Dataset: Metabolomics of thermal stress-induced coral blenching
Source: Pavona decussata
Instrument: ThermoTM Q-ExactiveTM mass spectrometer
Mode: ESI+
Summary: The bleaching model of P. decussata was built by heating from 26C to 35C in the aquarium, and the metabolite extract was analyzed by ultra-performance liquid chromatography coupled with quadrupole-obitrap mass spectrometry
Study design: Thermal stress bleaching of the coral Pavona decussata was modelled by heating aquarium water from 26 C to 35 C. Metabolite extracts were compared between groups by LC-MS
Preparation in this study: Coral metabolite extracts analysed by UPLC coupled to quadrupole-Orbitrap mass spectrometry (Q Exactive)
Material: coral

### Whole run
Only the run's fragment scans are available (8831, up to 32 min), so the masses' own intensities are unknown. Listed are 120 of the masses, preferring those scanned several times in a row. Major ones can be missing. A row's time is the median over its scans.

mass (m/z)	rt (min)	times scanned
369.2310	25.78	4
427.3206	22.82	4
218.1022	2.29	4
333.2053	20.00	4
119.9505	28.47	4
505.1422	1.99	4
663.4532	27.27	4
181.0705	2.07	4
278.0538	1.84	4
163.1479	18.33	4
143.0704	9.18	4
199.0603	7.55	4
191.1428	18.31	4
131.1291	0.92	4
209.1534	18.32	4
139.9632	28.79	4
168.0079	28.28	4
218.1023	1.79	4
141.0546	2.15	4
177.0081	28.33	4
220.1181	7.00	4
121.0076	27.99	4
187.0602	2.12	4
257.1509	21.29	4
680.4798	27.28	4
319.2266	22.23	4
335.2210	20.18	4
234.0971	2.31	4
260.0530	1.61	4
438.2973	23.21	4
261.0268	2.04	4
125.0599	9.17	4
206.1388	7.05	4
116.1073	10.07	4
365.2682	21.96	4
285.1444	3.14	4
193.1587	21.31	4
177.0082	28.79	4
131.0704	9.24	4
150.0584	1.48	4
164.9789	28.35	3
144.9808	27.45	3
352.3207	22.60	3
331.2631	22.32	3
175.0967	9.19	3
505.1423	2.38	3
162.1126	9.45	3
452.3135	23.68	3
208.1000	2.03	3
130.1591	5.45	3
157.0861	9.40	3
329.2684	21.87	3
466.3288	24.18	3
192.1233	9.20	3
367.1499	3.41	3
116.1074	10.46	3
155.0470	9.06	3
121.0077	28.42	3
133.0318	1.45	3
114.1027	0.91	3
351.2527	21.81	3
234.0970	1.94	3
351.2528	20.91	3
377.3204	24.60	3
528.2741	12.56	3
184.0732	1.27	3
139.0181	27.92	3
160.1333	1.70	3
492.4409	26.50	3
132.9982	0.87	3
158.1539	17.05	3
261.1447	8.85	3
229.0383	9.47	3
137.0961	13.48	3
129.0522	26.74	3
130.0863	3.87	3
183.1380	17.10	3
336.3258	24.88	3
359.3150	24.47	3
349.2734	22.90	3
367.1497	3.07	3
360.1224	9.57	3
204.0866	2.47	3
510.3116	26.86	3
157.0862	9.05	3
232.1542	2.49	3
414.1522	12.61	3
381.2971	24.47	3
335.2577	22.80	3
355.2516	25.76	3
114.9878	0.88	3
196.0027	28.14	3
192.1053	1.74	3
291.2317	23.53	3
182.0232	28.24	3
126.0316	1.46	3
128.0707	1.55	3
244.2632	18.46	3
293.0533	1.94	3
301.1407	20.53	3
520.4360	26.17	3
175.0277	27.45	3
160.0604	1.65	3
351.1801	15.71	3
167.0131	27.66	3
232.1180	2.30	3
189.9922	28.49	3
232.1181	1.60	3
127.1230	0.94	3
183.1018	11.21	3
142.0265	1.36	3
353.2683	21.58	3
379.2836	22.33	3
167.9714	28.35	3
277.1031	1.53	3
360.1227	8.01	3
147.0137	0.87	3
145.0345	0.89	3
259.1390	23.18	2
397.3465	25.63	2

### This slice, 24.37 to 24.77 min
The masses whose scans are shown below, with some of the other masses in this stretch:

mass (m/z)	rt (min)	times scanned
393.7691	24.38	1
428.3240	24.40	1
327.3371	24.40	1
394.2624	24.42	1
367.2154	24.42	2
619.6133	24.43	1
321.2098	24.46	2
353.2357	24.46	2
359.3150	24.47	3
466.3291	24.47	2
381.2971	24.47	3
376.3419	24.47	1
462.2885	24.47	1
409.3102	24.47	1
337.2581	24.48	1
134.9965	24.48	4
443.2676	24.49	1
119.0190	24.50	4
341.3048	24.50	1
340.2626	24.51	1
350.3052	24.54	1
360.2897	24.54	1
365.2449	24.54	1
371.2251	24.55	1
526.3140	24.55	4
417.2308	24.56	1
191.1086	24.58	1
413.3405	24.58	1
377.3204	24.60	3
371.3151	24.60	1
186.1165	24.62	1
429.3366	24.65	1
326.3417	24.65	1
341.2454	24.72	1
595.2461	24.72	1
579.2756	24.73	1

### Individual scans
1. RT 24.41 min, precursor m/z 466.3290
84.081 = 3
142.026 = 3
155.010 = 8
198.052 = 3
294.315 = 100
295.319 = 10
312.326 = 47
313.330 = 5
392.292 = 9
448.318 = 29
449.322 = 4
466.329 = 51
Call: Likely formula C23H48NO6P ([M+H]+, ion C23H49NO6P+). Class: Glycerophospholipids.
Peak formulas, by exact mass:
- 466.329 C23H49NO6P+ precursor
- 448.318 C23H47NO5P+ loss of H2O
- 392.292 C20H43NO4P+ loss of C3H6O2
- 312.326 C20H42NO+
- 294.315 C20H40N+
- 155.010 C3H8O5P+
Chance of each structure for C23H48NO6P [M+H]+:
- CCCCCCCCC=CCCCCCCCCNCCOP(=O)(O)OCC(O)CO (in silico): 9%
- other: 91%

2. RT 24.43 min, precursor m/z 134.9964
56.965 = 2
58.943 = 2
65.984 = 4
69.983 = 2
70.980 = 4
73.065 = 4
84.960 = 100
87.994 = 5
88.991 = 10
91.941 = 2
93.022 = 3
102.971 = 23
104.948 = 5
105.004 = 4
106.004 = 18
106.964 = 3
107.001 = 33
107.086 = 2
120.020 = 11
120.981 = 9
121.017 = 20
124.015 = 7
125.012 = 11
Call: Likely metal adduct ion.

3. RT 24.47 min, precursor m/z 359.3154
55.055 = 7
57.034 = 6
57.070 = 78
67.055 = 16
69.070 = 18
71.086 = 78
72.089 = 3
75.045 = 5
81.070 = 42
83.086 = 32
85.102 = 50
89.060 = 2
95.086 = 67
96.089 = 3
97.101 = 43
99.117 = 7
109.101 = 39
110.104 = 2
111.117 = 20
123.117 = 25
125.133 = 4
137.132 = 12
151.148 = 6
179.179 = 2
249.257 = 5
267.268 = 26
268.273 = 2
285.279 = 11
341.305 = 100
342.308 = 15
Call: MG 18:0, C21H42O4, [M+H]+ (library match).
Peak formulas, by exact mass:
- 341.305 C21H41O3+ loss of H2O
- 285.279 C18H37O2+ loss of C3H6O2
- 267.268 C18H35O+ loss of C3H8O3
- 179.179 C13H23+
- 151.148 C11H19+
- 137.132 C10H17+
- 125.133 C9H17+
- 123.117 C9H15+
- 111.117 C8H15+
- 109.101 C8H13+
- 99.117 C7H15+
- 97.101 C7H13+
- 95.086 C7H11+
- 85.102 C6H13+
- 83.086 C6H11+
- 81.070 C6H9+
- 75.045 C3H7O2+
- 71.086 C5H11+
- 69.070 C5H9+
- 67.055 C5H7+
- 57.070 C4H9+
- 57.034 C3H5O+
- 55.055 C4H7+

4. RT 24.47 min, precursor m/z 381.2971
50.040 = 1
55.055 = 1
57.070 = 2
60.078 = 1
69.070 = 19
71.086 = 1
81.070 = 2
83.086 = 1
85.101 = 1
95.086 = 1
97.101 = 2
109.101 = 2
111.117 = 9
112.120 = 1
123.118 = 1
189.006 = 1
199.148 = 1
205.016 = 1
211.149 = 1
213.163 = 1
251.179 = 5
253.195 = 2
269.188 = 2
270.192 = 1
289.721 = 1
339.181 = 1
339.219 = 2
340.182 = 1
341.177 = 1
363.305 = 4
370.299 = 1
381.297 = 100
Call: Appears at about the same time as scan 3, and together they fit one molecule, C21H42O4, as [M+H]+ there and [M+Na]+ here. Probably MG 18:0, C21H42O4, as [M+Na]+. Another ion of the same compound would help confirm this.
Peak formulas, by exact mass:
- 381.297 C21H42NaO4+ precursor
- 123.118 C9H15+
- 111.117 C8H15+
- 109.101 C8H13+
- 97.101 C7H13+
- 95.086 C7H11+
- 85.101 C6H13+
- 83.086 C6H11+
- 81.070 C6H9+
- 71.086 C5H11+
- 69.070 C5H9+
- 57.070 C4H9+
- 55.055 C4H7+

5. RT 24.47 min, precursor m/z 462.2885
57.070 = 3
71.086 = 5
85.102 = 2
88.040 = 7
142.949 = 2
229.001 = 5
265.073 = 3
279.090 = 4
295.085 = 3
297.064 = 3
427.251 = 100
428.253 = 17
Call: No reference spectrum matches. Formula candidates: C23H44NO6S+, score 0.41. Neutral losses: H2O + NH3 to 427.251. By mass alone: 88.040 C3H6NO2+, 71.086 C5H11+.

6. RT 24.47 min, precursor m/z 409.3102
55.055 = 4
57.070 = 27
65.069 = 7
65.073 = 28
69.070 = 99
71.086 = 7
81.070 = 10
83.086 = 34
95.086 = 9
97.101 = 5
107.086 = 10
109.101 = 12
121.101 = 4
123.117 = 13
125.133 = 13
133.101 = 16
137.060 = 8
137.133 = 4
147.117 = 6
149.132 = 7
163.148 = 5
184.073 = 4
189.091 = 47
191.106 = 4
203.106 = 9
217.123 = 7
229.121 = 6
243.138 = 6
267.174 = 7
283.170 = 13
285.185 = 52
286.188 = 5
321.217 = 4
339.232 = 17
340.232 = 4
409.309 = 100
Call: Likely formula C28H40O2 ([M+H]+, ion C28H41O2+). Class: Steroids and steroid derivatives.
Peak formulas, by exact mass:
- 409.309 C28H41O2+ precursor
- 339.232 C23H31O2+ loss of C5H10
- 285.185 C19H25O2+
- 283.170 C19H23O2+
- 267.174 C19H23O+
- 243.138 C16H19O2+
- 217.123 C14H17O2+
- 203.106 C13H15O2+
- 189.091 C12H13O2+
- 163.148 C12H19+
- 149.132 C11H17+
- 147.117 C11H15+
- 137.060 C8H9O2+
- 133.101 C10H13+
- 125.133 C9H17+
- 123.117 C9H15+
- 109.101 C8H13+
- 107.086 C8H11+
- 97.101 C7H13+
- 95.086 C7H11+
- 83.086 C6H11+
- 81.070 C6H9+
- 71.086 C5H11+
- 69.070 C5H9+
- 57.070 C4H9+
- 55.055 C4H7+
Chance of each structure for C28H40O2 [M+H]+:
- ganodesterone, CC(C)C(C)C=CC(C)C1CCC2C3=CC(=O)C4=CC(=O)CCC4(C)C3CCC21C: 14%
- CC(C)C(C)C=CC(C)C1CCC2C3=C(CCC21C)C1(C)CCC(=O)CC1=CC3=O (in silico): 10%
- other: 76%

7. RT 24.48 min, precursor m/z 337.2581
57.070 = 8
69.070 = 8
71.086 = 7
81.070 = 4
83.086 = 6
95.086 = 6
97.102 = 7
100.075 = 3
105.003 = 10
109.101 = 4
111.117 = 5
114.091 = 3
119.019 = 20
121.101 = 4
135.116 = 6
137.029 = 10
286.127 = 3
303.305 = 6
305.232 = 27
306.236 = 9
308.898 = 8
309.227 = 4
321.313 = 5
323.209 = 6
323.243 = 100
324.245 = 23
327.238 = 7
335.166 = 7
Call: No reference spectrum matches. Formula candidates: C17H37O6+, score 0.42. Neutral losses: CH4O to 305.232. By mass alone: 111.117 C8H15+, 97.102 C7H13+, 95.086 C7H11+, 83.086 C6H11+, 71.086 C5H11+, 69.070 C5H9+, 57.070 C4H9+.

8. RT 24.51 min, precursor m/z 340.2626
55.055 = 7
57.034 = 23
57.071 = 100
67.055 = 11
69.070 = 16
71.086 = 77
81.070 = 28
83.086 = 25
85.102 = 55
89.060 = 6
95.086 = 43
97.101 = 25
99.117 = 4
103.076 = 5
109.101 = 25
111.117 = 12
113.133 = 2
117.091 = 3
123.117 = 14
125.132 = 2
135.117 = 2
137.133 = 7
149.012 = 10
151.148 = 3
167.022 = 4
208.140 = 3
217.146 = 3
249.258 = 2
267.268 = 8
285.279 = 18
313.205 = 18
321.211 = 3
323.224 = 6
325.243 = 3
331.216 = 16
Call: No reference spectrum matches. Formula candidates: C23H34NO+, score 0.61. If C23H34NO+: assigned product ions: 137.133 C10H17+, 123.117 C9H15+, 111.117 C8H15+, 109.101 C8H13+, 99.117 C7H15+, 97.101 C7H13+, 95.086 C7H11+, 85.102 C6H13+, 83.086 C6H11+, 81.070 C6H9+, 71.086 C5H11+, 69.070 C5H9+, 67.055 C5H7+, 57.071 C4H9+, 57.034 C3H5O+, 55.055 C4H7+.

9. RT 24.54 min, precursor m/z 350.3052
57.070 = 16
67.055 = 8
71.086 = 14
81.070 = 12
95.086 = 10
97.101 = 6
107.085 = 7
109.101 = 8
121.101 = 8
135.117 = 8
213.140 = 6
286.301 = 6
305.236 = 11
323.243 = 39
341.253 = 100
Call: Best ion formula, uncertain: C22H40NO2+. Some main peaks are unassigned, so the spectrum may be mixed.

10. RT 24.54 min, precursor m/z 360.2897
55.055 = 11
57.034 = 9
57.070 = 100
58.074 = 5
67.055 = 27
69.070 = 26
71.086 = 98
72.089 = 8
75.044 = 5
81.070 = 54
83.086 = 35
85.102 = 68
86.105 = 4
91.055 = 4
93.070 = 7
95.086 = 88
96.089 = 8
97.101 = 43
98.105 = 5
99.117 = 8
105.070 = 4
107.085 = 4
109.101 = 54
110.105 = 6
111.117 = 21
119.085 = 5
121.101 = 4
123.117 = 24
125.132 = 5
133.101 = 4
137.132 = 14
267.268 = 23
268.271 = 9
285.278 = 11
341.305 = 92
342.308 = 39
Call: Best ion formula, uncertain: C23H38NO2+.
Peak formulas, by exact mass:
- 267.268 C18H35O+ loss of C5H3NO
- 137.132 C10H17+
- 133.101 C10H13+
- 125.132 C9H17+
- 123.117 C9H15+
- 121.101 C9H13+
- 119.085 C9H11+
- 111.117 C8H15+
- 109.101 C8H13+
- 107.085 C8H11+
- 105.070 C8H9+
- 99.117 C7H15+
- 97.101 C7H13+
- 95.086 C7H11+
- 93.070 C7H9+
- 91.055 C7H7+
- 85.102 C6H13+
- 83.086 C6H11+
- 81.070 C6H9+
- 75.044 C3H7O2+
- 71.086 C5H11+
- 69.070 C5H9+
- 67.055 C5H7+
- 57.070 C4H9+
- 57.034 C3H5O+
- 55.055 C4H7+

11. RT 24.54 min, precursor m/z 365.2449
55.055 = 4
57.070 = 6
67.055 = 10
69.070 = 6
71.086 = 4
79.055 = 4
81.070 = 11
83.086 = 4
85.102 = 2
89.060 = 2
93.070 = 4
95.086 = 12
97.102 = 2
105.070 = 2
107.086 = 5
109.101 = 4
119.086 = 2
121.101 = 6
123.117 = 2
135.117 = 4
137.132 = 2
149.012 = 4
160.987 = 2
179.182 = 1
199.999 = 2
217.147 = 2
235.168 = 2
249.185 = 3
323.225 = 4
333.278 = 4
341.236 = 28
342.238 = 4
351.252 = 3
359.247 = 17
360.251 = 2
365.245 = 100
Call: Composition C23H34NaO2+; not identified further. Another ion of the same compound would help confirm this.
Peak formulas, by exact mass:
- 365.245 C23H34NaO2+ precursor
- 249.185 C16H25O2+
- 137.132 C10H17+
- 135.117 C10H15+
- 123.117 C9H15+
- 121.101 C9H13+
- 119.086 C9H11+
- 109.101 C8H13+
- 107.086 C8H11+
- 105.070 C8H9+
- 97.102 C7H13+
- 95.086 C7H11+
- 93.070 C7H9+
- 85.102 C6H13+
- 83.086 C6H11+
- 81.070 C6H9+
- 79.055 C6H7+
- 71.086 C5H11+
- 69.070 C5H9+
- 67.055 C5H7+
- 57.070 C4H9+
- 55.055 C4H7+

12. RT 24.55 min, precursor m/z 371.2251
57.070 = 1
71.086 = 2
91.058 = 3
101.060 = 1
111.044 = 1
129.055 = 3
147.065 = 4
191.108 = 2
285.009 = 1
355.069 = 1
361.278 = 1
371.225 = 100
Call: Probably not a sample metabolite as such: magnesium adduct ion, MgC16H36O6Na+.

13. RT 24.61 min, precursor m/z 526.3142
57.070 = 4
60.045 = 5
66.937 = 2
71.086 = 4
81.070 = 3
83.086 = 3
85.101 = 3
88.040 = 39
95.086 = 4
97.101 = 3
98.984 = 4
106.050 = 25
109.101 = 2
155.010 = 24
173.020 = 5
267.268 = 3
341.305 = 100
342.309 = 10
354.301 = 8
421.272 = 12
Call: C24H48NO9P, [M+H]+: LPS 18:0 or an isomer (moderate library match). (lysophosphatidylserine).
Peak formulas, by exact mass:
- 421.272 C21H42O6P+
- 354.301 C21H40NO3+
- 341.305 C21H41O3+
- 267.268 C18H35O+
- 173.020 C3H10O6P+
- 155.010 C3H8O5P+
- 109.101 C8H13+
- 106.050 C3H8NO3+
- 98.984 H4O4P+
- 97.101 C7H13+
- 95.086 C7H11+

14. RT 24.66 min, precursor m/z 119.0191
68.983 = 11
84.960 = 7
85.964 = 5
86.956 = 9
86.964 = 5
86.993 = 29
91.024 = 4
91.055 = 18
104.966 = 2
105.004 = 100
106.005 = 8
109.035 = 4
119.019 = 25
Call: Probably not a sample metabolite as such: magnesium adduct ion, MgC2H7O4+.

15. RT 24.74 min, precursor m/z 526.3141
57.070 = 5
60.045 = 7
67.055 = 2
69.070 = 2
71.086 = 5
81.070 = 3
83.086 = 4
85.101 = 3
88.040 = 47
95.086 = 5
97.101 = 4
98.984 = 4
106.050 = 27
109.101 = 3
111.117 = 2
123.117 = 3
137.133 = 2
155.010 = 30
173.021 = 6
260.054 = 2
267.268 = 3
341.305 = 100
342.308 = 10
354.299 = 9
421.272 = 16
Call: Tentative: LPS 18:0 (C24H48NO9P, [M+H]+).
Peak formulas, by exact mass:
- 421.272 C21H42O6P+
- 354.299 C21H40NO3+
- 341.305 C21H41O3+
- 267.268 C18H35O+
- 173.021 C3H10O6P+
- 155.010 C3H8O5P+
- 137.133 C10H17+
- 123.117 C9H15+
- 111.117 C8H15+
- 109.101 C8H13+
- 106.050 C3H8NO3+
- 98.984 H4O4P+
- 97.101 C7H13+
- 95.086 C7H11+

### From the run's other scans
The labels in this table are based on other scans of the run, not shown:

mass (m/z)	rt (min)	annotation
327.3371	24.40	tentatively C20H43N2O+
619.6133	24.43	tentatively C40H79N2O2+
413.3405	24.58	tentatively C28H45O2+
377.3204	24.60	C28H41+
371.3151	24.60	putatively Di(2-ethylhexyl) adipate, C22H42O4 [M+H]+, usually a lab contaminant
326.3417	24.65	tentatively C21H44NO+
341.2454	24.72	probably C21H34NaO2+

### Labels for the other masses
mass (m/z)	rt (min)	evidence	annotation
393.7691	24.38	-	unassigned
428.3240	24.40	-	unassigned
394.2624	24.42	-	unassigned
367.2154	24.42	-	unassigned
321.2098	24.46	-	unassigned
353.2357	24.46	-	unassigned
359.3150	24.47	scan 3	putatively MG 18:0, C21H42O4 [M+H]+
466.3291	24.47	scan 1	probably C23H48NO6P [M+H]+
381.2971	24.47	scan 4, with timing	probably [M+Na]+ of the molecule that gives 359.3150 (putatively MG 18:0)
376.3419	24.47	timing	probably [M+NH4]+ of the molecule that gives 359.3150 (putatively MG 18:0)
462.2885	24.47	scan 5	unassigned
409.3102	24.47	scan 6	probably C28H40O2 [M+H]+
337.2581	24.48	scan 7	unassigned
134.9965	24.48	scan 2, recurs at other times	probably a metal adduct ion (perhaps background, or a peak's tail)
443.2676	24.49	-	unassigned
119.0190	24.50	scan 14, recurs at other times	probably a magnesium adduct ion (perhaps background, or a peak's tail)
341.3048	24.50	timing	probably [M+H-H2O]+ of the molecule that gives 359.3150 (putatively MG 18:0)
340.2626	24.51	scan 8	unassigned
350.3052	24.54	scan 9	tentatively C22H40NO2+ (the spectrum may be mixed)
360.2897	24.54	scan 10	tentatively C23H38NO2+
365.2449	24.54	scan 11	probably C23H34NaO2+
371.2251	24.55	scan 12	probably a magnesium adduct ion
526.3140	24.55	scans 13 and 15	tentatively LPS 18:0 or an isomer, C24H48NO9P [M+H]+
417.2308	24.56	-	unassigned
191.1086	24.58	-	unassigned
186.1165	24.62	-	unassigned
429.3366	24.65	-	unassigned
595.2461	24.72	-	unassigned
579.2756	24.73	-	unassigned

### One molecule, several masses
- At 24.47 min, 4 masses probably come from one molecule, putatively MG 18:0 (C21H42O4): 359.3150 [M+H]+, 381.2971 [M+Na]+, 376.3419 [M+NH4]+ and 341.3048 [M+H-H2O]+.